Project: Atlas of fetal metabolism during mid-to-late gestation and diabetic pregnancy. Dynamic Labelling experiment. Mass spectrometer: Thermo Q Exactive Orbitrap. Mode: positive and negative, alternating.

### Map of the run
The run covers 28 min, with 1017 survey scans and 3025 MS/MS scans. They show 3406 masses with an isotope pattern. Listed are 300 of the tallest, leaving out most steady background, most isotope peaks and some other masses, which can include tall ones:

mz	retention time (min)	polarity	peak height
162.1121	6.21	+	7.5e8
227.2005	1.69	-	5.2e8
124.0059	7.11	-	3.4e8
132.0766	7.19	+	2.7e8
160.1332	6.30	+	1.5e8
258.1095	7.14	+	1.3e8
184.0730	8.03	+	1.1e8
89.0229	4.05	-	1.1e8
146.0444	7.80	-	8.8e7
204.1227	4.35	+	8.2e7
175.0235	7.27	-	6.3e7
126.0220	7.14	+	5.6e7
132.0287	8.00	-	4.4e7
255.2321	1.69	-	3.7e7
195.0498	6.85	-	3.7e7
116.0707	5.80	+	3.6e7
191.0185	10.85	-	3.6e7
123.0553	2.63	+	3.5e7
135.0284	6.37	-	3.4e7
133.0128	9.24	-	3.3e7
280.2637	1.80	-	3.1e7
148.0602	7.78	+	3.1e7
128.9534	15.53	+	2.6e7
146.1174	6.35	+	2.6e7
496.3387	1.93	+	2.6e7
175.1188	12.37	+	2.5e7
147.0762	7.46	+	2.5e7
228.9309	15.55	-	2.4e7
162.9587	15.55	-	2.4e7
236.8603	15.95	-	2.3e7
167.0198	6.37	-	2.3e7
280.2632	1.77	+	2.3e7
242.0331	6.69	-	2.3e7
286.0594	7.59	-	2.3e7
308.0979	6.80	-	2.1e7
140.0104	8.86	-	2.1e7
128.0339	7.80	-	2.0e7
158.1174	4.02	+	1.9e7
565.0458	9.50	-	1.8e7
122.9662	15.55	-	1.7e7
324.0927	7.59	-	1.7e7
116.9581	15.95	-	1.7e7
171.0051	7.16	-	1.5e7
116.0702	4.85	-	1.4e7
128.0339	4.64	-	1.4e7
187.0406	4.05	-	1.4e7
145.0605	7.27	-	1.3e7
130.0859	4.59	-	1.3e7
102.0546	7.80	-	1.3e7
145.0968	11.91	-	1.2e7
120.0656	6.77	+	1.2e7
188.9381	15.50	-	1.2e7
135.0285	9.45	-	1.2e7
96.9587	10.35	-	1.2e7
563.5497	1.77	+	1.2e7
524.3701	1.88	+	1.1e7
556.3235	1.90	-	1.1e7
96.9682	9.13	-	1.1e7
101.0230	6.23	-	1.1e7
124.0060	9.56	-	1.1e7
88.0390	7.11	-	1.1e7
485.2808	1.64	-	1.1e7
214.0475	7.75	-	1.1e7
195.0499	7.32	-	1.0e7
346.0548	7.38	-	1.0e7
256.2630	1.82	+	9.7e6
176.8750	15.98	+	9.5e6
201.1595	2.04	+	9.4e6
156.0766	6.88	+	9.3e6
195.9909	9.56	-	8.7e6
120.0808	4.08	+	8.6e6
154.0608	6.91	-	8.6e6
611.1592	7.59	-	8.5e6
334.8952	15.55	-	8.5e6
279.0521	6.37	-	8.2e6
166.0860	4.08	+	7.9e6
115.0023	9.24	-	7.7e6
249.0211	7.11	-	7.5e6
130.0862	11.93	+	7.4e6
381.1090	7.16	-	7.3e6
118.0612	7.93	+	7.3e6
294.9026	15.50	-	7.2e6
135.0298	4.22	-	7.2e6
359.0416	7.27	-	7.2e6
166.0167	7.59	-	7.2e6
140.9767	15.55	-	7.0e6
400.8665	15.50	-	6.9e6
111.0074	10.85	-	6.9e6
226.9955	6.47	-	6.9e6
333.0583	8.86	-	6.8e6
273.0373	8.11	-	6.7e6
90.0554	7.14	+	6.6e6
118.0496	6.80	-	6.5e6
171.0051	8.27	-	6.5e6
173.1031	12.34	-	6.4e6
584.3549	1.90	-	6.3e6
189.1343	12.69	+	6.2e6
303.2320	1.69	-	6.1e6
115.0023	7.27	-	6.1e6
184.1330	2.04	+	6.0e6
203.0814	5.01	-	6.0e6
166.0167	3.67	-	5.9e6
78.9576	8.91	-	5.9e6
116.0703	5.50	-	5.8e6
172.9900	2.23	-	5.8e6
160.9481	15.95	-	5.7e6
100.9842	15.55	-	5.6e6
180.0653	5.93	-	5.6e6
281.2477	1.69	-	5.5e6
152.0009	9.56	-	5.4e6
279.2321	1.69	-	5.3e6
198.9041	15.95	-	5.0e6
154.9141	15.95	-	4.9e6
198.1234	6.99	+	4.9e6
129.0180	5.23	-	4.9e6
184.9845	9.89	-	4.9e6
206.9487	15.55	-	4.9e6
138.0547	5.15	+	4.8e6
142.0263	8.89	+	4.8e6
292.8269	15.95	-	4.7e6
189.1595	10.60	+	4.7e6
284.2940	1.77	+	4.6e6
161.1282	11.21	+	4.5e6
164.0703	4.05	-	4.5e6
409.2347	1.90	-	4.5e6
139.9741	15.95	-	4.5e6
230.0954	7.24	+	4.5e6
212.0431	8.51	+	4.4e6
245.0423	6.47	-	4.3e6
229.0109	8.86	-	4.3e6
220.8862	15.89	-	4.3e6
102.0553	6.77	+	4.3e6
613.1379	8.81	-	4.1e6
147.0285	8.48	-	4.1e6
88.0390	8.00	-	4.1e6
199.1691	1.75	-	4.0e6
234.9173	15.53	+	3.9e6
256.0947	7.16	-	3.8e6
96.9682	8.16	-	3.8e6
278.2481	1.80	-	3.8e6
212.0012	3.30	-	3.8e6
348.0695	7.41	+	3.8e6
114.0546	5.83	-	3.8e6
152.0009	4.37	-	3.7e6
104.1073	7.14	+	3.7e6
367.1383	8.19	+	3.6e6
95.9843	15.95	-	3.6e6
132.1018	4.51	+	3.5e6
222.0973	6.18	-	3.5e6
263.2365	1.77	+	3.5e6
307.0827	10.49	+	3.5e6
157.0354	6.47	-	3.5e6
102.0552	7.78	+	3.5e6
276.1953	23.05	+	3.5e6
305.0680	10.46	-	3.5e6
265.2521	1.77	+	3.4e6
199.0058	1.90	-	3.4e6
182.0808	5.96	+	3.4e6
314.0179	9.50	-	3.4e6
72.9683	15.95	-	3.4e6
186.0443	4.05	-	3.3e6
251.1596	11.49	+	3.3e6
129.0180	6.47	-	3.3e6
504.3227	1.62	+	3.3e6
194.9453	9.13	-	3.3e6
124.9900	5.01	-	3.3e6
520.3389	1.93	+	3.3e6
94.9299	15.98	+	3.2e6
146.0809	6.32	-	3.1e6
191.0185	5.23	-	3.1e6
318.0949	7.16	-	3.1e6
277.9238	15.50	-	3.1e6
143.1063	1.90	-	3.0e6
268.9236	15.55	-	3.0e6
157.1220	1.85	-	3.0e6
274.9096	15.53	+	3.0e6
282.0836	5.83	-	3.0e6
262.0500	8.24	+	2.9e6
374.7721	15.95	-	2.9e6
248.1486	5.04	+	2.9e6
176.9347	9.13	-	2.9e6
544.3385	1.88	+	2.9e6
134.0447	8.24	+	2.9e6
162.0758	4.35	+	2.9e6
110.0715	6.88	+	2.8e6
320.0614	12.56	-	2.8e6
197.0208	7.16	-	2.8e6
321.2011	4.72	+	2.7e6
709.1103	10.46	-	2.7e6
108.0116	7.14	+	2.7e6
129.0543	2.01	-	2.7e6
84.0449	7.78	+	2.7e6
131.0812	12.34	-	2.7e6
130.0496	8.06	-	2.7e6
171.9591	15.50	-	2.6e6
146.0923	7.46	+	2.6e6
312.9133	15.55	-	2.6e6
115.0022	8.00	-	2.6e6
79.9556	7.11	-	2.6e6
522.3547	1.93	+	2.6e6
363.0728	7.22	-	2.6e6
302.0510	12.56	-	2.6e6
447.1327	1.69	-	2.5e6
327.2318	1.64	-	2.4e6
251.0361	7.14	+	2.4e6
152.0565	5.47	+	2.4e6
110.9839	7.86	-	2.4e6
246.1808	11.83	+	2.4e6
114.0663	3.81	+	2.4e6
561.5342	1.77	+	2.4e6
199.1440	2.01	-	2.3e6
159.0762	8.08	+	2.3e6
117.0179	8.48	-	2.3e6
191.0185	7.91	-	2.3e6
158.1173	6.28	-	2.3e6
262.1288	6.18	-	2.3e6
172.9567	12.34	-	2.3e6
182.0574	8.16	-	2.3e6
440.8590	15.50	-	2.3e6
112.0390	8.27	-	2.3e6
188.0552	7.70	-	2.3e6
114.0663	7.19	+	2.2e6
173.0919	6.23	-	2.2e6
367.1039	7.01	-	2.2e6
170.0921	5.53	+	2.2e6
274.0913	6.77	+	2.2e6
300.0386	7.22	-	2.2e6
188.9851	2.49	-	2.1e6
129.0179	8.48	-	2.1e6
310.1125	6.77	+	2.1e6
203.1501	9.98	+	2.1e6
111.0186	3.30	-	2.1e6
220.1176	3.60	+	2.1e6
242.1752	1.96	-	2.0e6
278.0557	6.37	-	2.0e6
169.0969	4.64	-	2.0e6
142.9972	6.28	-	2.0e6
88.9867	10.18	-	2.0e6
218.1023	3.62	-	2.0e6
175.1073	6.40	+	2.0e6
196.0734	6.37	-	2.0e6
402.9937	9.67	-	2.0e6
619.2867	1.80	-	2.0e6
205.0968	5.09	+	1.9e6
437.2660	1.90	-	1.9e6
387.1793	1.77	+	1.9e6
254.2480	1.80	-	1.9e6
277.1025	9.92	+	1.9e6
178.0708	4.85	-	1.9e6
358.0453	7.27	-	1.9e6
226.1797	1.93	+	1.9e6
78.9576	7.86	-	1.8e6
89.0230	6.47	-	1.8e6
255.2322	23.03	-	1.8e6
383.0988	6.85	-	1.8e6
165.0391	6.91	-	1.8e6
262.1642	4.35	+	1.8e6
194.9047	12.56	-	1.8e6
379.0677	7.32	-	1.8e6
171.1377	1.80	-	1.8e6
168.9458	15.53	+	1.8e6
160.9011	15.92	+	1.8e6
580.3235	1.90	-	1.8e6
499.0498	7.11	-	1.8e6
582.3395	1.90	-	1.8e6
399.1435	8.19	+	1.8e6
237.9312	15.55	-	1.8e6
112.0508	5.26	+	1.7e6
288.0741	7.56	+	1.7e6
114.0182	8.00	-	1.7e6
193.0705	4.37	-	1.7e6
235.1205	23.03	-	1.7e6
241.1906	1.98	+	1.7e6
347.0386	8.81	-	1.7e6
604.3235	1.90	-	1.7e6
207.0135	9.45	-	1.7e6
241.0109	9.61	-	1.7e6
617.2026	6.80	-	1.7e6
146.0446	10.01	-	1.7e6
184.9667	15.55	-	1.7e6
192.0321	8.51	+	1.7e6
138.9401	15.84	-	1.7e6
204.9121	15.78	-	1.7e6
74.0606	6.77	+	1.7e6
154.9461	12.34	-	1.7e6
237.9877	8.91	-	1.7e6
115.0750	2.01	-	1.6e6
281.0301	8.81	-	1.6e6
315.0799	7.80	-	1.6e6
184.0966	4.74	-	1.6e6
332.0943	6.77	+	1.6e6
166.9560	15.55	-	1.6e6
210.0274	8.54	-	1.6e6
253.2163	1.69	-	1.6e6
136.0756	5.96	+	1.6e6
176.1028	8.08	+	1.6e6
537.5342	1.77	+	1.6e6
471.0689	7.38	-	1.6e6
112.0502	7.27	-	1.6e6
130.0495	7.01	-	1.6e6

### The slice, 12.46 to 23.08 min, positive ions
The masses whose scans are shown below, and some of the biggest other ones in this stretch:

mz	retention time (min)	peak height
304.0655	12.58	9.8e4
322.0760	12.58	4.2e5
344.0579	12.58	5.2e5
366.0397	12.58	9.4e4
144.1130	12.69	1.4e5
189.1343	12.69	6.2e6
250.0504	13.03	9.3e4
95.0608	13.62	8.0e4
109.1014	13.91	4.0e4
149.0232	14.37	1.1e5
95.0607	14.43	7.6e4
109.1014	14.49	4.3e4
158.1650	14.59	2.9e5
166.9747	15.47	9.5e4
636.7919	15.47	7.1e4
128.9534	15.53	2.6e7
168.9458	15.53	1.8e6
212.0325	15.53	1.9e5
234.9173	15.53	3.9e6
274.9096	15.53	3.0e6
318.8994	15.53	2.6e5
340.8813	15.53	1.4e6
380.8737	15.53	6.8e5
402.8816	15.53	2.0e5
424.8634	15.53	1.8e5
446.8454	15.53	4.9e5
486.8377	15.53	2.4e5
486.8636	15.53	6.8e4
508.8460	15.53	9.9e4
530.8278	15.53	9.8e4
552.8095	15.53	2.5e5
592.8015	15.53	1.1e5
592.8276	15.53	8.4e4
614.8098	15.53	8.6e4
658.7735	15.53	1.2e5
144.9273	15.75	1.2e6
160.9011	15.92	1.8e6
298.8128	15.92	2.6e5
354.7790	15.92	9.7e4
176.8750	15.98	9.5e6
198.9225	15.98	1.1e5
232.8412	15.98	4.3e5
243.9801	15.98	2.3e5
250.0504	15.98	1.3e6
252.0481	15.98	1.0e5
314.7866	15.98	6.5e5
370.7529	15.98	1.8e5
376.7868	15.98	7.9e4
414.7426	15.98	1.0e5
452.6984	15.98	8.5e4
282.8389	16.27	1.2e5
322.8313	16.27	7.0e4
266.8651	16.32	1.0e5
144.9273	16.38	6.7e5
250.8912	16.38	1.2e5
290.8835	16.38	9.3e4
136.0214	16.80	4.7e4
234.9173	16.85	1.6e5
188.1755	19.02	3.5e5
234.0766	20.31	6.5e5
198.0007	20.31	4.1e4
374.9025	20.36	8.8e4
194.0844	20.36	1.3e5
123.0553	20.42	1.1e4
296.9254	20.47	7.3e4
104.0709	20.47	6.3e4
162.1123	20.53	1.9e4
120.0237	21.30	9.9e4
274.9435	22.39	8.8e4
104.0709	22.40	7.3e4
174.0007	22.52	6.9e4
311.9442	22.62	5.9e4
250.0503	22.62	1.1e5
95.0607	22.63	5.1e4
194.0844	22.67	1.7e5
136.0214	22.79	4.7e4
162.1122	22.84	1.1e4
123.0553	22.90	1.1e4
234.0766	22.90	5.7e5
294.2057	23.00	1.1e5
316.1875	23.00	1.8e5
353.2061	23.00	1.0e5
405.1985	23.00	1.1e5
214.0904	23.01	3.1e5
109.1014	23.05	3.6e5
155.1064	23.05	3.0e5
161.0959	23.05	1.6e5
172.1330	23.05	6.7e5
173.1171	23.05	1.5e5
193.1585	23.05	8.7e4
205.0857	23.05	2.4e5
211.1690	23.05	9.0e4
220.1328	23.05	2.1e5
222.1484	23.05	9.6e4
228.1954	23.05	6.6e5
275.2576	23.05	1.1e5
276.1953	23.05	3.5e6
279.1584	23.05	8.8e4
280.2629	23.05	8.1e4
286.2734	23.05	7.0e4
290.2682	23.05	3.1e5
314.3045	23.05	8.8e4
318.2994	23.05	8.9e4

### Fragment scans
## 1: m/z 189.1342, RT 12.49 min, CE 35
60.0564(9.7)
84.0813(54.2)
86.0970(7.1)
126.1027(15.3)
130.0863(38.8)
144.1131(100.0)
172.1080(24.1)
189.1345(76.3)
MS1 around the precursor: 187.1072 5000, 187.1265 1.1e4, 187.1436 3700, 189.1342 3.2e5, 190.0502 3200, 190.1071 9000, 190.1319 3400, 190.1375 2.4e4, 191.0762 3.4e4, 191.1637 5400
[M+H]+, C7H16N4O2, N=C(N)NCCCCC(N)C(=O)O, Homoarginine [level 2]. (Carboxylic acids and derivatives)

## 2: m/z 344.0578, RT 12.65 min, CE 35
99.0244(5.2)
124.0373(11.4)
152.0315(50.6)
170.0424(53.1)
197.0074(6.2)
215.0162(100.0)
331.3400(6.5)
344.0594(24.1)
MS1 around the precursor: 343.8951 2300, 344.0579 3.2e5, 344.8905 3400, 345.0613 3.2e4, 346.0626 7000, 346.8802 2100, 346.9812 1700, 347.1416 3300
Ion C11H15NNaO10+, likely [M+Na]+ of C11H15NO10; structure open. Likely class: Carboxylic acids and derivatives.
Ranked candidates for C11H15NO10 [M+Na]+:
- O=C(O)CCC(NC(=O)CC(O)(CC(=O)O)C(=O)O)C(=O)O (0.16)
- O=C(O)CCC(NC(=O)C(O)(CC(=O)O)CC(=O)O)C(=O)O (0.05)
- NC(CCC(=O)OC(CC(=O)O)(CC(=O)O)C(=O)O)C(=O)O (0.05)
- NC(CCC(=O)O)C(=O)OC(CC(=O)O)(CC(=O)O)C(=O)O (0.04)
- other (0.70)

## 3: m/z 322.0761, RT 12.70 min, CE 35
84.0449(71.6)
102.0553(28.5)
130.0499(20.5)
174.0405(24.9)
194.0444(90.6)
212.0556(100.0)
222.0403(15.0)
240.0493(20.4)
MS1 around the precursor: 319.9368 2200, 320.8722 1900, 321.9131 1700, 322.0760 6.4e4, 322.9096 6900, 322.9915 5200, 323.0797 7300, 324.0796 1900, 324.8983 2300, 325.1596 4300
Elutes with scan 2, and together they fit one molecule, C11H15NO10, as [M+Na]+ there and [M+H]+ here. That would make the ion C11H16NO10+.

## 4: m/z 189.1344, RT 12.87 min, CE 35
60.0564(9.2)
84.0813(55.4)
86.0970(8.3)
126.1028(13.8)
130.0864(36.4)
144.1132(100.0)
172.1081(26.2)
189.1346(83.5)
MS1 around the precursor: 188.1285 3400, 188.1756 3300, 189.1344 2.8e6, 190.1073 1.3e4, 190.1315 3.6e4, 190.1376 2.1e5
Putatively Homoarginine (C7H16N4O2, [M+H]+): C(CCCC(N)C(=O)O)NC(=N)N. Belongs to Carboxylic acids and derivatives.

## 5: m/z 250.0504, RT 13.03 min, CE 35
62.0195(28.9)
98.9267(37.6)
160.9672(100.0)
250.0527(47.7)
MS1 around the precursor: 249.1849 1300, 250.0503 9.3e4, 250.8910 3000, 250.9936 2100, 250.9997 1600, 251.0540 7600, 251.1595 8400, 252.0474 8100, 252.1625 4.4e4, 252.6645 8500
Ion formula C7H17KNO4S+; adduct and structure open. Another ion of the same compound would help confirm this.

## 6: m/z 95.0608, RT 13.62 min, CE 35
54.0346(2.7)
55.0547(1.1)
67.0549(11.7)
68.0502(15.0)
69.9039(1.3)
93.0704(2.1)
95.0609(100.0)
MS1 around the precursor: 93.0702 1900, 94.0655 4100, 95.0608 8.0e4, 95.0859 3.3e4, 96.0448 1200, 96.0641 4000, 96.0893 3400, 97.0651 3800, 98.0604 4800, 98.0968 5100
Ion C5H7N2+, likely [M+H]+ of C5H6N2; structure open.
Ranked candidates for C5H6N2 [M+H]+:
- 2-methylpyrazine, Cc1cnccn1 (0.37)
- other (0.63)

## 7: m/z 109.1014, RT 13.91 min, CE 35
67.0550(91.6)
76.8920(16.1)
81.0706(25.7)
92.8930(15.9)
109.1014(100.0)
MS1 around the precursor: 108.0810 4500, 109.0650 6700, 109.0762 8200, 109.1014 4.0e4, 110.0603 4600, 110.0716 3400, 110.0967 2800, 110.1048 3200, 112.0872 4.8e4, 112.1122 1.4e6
Ion formula C8H13+; adduct and structure open.

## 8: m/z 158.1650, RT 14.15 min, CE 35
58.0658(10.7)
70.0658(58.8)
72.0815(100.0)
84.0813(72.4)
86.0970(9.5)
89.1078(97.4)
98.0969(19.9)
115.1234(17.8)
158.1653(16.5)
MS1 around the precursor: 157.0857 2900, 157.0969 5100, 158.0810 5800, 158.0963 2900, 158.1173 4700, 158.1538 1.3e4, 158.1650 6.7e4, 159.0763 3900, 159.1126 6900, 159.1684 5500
Ion C8H20N3+, likely [M+H]+ of C8H19N3; structure open. Likely class: Organonitrogen compounds.
Ranked candidates for C8H19N3 [M+H]+:
- NCC=CCNCCCCN (in silico) (0.15)
- CNCCCNCC=CCN (in silico) (0.03)
- other (0.82)

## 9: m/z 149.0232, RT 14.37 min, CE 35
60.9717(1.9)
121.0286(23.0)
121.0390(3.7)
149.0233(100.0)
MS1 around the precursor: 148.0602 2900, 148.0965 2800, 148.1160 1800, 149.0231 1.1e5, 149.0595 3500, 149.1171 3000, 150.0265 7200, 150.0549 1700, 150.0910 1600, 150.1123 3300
Ion formula C8H5O3+; adduct and structure open.

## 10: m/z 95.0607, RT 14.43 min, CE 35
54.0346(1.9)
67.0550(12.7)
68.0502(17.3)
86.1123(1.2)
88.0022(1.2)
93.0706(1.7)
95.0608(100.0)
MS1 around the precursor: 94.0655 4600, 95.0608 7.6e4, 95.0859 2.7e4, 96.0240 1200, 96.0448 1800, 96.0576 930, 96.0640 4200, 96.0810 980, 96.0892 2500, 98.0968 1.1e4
Ion C5H7N2+, likely [M+H]+ of C5H6N2; structure open.
Ranked candidates for C5H6N2 [M+H]+:
- 2-methylpyrazine, Cc1cnccn1 (0.37)
- other (0.63)

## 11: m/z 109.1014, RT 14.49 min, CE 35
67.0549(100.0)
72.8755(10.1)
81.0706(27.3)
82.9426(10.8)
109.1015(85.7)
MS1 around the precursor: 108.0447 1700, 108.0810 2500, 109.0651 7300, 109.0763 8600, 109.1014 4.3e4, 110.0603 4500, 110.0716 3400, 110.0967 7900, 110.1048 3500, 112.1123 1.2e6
Ion formula C8H13+; adduct and structure open.

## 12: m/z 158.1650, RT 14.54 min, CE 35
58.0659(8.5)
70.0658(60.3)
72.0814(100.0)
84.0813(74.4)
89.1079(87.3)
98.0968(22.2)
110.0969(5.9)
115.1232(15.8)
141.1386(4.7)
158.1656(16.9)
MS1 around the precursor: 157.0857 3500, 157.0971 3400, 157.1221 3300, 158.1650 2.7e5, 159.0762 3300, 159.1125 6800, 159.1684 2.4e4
Ion C8H20N3+, likely [M+H]+ of C8H19N3; structure open. Likely class: Organonitrogen compounds.
Ranked candidates for C8H19N3 [M+H]+:
- NCC=CCNCCCCN (in silico) (0.15)
- CNCCCNCC=CCN (in silico) (0.03)
- other (0.82)

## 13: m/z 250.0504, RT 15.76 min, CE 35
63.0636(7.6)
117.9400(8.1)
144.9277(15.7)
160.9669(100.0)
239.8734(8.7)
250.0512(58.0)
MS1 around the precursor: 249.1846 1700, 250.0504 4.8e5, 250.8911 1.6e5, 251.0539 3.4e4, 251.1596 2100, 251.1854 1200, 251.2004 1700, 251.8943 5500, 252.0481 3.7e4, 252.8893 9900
Ion formula C7H17KNO4S+; adduct and structure open. Another ion of the same compound would help confirm this.

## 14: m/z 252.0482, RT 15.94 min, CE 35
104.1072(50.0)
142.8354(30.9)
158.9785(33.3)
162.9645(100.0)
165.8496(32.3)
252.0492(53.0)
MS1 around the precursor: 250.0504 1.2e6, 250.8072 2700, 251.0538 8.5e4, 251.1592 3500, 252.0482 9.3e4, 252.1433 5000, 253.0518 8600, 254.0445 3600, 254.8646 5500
Reads as inorganic or metal-containing ion.

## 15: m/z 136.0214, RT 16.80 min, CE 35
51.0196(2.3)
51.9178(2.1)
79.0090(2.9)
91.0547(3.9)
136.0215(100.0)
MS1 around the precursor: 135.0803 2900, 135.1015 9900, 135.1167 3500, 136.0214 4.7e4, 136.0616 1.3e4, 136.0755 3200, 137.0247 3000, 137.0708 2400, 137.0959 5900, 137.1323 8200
Ion formula probably C7H6NS+.

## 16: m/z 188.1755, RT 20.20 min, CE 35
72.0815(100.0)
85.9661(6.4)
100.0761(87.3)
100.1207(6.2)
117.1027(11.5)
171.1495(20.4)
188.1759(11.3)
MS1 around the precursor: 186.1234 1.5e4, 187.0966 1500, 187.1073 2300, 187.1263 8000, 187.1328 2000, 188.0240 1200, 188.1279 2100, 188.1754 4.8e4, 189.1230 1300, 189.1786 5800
[M+H]+ of C9H21N3O; best candidate, uncertain: N1-Acetylspermidine, CC(=O)NCCCNCCCCN. Likely class: Carboximidic acids and derivatives.
Ranked candidates for C9H21N3O [M+H]+:
- N1-Acetylspermidine, CC(=O)NCCCNCCCCN (0.51)
- N8-Acetylspermidine, CC(=O)NCCCCNCCCN (0.06)
- other (0.43)

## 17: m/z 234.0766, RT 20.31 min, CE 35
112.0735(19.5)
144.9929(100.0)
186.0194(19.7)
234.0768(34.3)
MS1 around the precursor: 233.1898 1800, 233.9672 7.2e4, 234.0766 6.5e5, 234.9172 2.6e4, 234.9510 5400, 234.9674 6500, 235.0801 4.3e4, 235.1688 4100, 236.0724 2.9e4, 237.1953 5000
[M+Na]+ of C7H17NO4S; best candidate, uncertain: C[N+](C)(CCO)CCCS(=O)(=O)[O-]. Likely class: Organic sulfonic acids and derivatives.
Ranked candidates for C7H17NO4S [M+Na]+:
- C[N+](C)(CCO)CCCS(=O)(=O)[O-] (0.53)
- other (0.47)

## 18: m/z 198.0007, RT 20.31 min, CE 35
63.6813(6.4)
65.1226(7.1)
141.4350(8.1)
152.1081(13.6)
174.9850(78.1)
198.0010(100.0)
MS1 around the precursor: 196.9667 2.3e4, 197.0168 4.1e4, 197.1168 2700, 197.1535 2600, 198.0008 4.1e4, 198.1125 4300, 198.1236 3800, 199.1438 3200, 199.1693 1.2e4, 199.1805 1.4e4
Reads as inorganic or metal-containing ion. A better scan would help confirm this.

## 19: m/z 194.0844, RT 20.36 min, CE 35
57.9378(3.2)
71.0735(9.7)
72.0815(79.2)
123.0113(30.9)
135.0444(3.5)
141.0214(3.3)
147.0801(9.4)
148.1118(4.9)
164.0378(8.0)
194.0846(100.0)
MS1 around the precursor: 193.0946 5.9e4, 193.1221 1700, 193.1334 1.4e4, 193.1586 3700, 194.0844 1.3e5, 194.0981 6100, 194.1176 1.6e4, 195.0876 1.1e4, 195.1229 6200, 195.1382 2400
Ion formula probably C7H16NO3S+.

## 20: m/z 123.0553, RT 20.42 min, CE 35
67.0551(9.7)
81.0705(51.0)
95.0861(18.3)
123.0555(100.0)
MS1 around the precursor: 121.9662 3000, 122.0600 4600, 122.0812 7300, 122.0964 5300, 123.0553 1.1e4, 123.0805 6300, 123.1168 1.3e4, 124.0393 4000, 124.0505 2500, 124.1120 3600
Ion formula C6H7N2O+; adduct and structure open. A better scan would help confirm this. The spectrum may be mixed.

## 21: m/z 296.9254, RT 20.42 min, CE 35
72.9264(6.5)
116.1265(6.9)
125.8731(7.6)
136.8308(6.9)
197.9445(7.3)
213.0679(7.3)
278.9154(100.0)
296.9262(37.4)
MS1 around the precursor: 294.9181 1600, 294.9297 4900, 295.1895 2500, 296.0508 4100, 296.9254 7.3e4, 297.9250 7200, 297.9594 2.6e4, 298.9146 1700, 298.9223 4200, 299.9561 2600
Reads as inorganic or metal-containing ion.

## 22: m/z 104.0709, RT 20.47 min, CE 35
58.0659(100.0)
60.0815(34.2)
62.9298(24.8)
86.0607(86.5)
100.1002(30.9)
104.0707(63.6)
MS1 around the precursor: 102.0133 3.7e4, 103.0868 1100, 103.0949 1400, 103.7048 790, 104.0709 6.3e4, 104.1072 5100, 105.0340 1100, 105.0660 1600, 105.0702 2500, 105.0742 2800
Ion C4H10NO2+, likely [M+H]+ of C4H9NO2; structure open.

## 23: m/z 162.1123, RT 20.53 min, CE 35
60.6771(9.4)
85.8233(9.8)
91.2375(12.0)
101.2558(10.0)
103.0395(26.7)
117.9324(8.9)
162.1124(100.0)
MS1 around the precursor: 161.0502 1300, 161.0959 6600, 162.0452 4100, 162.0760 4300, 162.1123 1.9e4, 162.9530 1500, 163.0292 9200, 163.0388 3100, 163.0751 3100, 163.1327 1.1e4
Ion formula C7H16NO3+; adduct and structure open. A better scan would help confirm this.

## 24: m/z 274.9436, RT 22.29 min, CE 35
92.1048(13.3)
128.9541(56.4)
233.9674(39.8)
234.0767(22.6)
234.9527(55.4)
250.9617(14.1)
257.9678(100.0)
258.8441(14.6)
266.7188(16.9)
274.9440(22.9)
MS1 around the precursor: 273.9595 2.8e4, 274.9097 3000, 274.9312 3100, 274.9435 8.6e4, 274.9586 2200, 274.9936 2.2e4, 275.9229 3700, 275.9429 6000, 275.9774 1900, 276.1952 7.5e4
Reads as inorganic or metal-containing ion.

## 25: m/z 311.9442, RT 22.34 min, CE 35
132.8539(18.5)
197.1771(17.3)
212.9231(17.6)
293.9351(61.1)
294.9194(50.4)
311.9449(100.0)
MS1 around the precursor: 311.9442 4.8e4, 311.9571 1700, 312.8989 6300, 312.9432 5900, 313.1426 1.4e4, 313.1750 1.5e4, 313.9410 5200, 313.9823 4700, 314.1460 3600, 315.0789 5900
Reads as inorganic or metal-containing ion.

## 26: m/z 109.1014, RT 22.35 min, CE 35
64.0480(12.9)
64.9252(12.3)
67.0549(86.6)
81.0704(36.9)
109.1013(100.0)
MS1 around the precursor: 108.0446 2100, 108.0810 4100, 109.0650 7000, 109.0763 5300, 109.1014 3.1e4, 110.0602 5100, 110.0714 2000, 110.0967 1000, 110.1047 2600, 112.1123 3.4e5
Ion formula probably C8H13+.

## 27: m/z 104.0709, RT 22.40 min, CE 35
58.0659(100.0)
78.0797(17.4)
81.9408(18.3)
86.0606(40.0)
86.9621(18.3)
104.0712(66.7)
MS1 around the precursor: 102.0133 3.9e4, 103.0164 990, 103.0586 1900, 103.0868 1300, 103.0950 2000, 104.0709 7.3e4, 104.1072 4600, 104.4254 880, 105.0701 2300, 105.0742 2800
Ion C4H10NO2+, likely [M+H]+ of C4H9NO2; structure open.
Ranked candidates for C4H9NO2 [M+H]+:
- 2-(dimethylamino)-2-hydroxyacetaldehyde, CN(C)C(O)C=O (0.07)
- N-Methyl-alanine, CNC(C)C(=O)O (0.03)
- other (0.90)

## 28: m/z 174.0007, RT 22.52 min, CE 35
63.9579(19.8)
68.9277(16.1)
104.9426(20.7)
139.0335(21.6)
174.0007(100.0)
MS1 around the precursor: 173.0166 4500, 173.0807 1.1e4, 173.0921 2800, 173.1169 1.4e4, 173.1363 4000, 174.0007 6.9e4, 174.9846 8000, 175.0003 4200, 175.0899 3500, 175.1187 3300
Reads as inorganic or metal-containing ion.

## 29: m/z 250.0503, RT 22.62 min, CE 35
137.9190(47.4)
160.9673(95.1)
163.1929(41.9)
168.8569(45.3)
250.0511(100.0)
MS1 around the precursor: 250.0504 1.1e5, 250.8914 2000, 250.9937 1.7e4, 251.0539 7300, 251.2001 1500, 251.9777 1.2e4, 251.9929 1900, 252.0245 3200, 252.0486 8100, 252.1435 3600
Ion formula C7H17KNO4S+; adduct and structure open. Another ion of the same compound would help confirm this.

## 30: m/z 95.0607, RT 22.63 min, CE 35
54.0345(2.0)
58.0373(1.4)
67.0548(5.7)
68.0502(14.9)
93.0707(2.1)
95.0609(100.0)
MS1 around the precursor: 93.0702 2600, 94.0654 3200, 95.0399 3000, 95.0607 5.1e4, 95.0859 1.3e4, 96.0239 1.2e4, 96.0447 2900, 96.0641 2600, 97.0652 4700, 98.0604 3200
Ion C5H7N2+, likely [M+H]+ of C5H6N2; structure open.
Ranked candidates for C5H6N2 [M+H]+:
- 2-methylpyrazine, Cc1cnccn1 (0.18)
- 1-Vinylimidazole, C=Cn1ccnc1 (0.07)
- other (0.75)

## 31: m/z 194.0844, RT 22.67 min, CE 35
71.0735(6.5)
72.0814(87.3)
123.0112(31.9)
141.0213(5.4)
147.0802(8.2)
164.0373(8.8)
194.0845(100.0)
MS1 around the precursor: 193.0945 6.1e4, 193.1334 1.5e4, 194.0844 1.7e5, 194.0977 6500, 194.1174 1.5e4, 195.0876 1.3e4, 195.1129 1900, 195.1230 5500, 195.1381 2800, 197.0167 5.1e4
Ion formula probably C7H16NO3S+.

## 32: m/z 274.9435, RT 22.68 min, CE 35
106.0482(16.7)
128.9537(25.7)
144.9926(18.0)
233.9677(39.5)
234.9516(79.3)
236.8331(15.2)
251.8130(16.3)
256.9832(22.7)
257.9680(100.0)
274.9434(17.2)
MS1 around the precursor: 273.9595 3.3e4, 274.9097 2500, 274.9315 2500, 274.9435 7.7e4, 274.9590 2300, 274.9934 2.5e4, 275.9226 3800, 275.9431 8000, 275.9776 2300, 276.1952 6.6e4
Reads as inorganic or metal-containing ion.

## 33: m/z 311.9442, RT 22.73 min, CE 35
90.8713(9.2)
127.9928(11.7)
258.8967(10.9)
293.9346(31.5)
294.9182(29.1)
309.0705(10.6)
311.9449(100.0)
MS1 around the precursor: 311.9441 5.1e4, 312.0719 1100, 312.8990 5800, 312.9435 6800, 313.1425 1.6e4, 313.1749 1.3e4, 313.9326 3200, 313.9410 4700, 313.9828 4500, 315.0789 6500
Reads as inorganic or metal-containing ion.

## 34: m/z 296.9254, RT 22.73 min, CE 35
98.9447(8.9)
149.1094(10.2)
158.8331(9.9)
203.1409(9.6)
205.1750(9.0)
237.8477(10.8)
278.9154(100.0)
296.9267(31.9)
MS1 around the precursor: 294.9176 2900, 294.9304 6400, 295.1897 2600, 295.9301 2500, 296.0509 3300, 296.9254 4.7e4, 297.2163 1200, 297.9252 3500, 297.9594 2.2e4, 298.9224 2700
Reads as inorganic or metal-containing ion.

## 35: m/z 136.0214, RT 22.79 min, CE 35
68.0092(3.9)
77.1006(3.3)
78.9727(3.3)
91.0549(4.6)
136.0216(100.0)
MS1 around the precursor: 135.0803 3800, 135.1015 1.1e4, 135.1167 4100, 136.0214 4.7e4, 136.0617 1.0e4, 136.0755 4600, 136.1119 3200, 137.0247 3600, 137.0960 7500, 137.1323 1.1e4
Ion formula probably C7H6NS+.

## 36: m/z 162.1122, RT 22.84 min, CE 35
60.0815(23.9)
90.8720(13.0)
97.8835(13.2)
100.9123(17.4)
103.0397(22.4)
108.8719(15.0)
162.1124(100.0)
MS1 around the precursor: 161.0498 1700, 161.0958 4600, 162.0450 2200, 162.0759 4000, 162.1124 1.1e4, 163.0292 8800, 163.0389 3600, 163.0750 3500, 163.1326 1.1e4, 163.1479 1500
Ion formula C7H16NO3+; adduct and structure open.

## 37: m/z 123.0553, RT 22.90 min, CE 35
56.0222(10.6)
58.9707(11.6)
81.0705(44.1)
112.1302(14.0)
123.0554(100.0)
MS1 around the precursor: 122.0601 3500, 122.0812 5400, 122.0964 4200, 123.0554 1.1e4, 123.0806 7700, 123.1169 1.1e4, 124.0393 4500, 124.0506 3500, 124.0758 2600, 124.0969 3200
Ion formula probably C6H7N2O+. The spectrum may be mixed.

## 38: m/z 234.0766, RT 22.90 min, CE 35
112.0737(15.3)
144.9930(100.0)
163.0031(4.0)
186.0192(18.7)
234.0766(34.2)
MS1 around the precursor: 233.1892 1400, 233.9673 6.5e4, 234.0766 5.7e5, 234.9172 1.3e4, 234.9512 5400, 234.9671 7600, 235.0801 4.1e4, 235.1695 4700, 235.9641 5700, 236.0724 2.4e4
[M+Na]+ of C7H17NO4S; best candidate, uncertain: C[N+](C)(CCO)CCCS(=O)(=O)[O-]. Likely class: Organic sulfonic acids and derivatives.
Ranked candidates for C7H17NO4S [M+Na]+:
- C[N+](C)(CCO)CCCS(=O)(=O)[O-] (0.53)
- other (0.47)

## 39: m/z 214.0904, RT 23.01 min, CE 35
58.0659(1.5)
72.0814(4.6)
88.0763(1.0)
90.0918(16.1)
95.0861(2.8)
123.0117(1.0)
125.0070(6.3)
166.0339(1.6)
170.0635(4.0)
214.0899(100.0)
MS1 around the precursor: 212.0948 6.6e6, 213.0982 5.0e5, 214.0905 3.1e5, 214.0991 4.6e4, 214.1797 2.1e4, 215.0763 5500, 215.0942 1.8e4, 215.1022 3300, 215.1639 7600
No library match. No formula scored well. Fragments with one fitting formula: 95.0861 C7H11+, 90.0918 C4H12NO+, 88.0763 C4H10NO+, 72.0814 C4H10N+, 58.0659 C3H8N+.

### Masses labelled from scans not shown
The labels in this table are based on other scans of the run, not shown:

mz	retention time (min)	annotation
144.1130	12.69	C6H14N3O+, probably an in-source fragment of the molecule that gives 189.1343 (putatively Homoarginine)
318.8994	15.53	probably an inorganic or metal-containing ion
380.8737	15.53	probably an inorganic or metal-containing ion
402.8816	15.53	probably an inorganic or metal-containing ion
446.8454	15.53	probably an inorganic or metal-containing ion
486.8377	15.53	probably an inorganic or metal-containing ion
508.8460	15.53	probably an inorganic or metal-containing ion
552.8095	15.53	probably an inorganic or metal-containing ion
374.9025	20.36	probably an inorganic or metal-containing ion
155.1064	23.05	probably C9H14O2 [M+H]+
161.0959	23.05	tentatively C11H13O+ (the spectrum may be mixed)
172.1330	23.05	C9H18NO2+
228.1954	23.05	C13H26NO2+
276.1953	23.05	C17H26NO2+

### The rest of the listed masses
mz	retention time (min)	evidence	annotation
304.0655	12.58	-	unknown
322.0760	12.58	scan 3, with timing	probably [M+H]+ of the molecule that gives 344.0579 (C11H15NO10)
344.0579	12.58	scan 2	probably C11H15NO10 [M+Na]+
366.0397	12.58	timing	probably [M+2Na-H]+ of the molecule that gives 344.0579 (C11H15NO10)
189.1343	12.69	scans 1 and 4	putatively Homoarginine, C7H16N4O2 [M+H]+
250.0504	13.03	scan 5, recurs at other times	probably C7H17KNO4S+ (perhaps background, or a peak's tail)
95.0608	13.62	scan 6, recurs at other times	probably C5H6N2 [M+H]+ (perhaps background, or a peak's tail)
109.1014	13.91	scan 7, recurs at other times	C8H13+ (perhaps background, or a peak's tail)
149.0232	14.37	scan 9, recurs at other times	C8H5O3+ (perhaps background, or a peak's tail)
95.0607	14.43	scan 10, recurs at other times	probably C5H6N2 [M+H]+ (perhaps background, or a peak's tail)
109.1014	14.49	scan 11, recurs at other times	C8H13+ (perhaps background, or a peak's tail)
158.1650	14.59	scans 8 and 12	probably C8H19N3 [M+H]+
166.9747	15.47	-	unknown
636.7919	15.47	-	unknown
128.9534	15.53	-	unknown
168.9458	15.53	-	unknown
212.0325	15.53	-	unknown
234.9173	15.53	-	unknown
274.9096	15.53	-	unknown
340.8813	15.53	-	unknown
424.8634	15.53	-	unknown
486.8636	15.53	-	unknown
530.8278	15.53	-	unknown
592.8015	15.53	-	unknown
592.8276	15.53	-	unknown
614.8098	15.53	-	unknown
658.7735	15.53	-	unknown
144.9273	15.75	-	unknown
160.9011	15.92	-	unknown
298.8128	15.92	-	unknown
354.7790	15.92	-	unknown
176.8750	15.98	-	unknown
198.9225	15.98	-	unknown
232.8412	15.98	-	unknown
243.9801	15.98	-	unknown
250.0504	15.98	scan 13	probably C7H17KNO4S+
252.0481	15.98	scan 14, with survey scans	probably an isotope peak of 250.0504
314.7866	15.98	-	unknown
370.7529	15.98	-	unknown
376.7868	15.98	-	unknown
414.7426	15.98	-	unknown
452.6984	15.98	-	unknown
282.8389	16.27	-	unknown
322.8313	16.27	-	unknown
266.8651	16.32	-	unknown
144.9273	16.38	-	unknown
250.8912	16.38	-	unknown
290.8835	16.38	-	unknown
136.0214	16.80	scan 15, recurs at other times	tentatively C7H6NS+ (perhaps background, or a peak's tail)
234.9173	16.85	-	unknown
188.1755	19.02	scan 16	tentatively N1-Acetylspermidine, C9H21N3O [M+H]+
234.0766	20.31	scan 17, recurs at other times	tentatively C[N+](C)(CCO)CCCS(=O)(=O)[O-], C7H17NO4S [M+Na]+, usually a lab contaminant (perhaps background, or a peak's tail)
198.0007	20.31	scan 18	probably an inorganic or metal-containing ion
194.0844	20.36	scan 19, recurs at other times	tentatively C7H16NO3S+ (perhaps background, or a peak's tail)
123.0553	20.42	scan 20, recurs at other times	probably C6H7N2O+ (the spectrum may be mixed) (perhaps background, or a peak's tail)
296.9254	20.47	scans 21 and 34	probably an inorganic or metal-containing ion
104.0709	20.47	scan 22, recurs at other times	probably C4H9NO2 [M+H]+ (perhaps background, or a peak's tail)
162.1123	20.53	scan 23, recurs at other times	probably C7H16NO3+ (perhaps background, or a peak's tail)
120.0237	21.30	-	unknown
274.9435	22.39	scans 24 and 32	probably an inorganic or metal-containing ion
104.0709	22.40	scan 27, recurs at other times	probably C4H9NO2 [M+H]+ (perhaps background, or a peak's tail)
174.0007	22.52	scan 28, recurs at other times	probably an inorganic or metal-containing ion (perhaps background, or a peak's tail)
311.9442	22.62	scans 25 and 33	probably an inorganic or metal-containing ion
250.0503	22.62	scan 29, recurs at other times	probably C7H17KNO4S+ (perhaps background, or a peak's tail)
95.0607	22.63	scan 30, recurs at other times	probably C5H6N2 [M+H]+ (perhaps background, or a peak's tail)
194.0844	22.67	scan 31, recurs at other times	tentatively C7H16NO3S+ (perhaps background, or a peak's tail)
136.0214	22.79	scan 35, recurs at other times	tentatively C7H6NS+ (perhaps background, or a peak's tail)
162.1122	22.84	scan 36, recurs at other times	probably C7H16NO3+ (perhaps background, or a peak's tail)
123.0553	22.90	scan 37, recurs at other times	tentatively C6H7N2O+ (the spectrum may be mixed) (perhaps background, or a peak's tail)
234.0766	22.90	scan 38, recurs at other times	tentatively C[N+](C)(CCO)CCCS(=O)(=O)[O-], C7H17NO4S [M+Na]+, usually a lab contaminant (perhaps background, or a peak's tail)
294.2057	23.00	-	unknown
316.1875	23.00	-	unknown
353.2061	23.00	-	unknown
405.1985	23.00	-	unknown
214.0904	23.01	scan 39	unknown
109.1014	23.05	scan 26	tentatively C8H13+
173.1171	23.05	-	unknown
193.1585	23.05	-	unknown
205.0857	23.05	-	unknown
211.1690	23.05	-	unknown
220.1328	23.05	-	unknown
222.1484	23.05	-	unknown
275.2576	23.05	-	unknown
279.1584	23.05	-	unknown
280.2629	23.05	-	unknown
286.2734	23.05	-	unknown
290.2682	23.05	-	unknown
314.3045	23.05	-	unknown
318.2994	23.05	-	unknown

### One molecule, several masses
- At 12.58 min, 3 masses probably come from one molecule, C11H15NO10: 344.0579 [M+Na]+, 322.0760 [M+H]+ and 366.0397 [M+2Na-H]+.
- At 12.69 min, 2 masses probably come from one molecule, putatively Homoarginine (C7H16N4O2): 189.1343 [M+H]+ and 144.1130 fragment.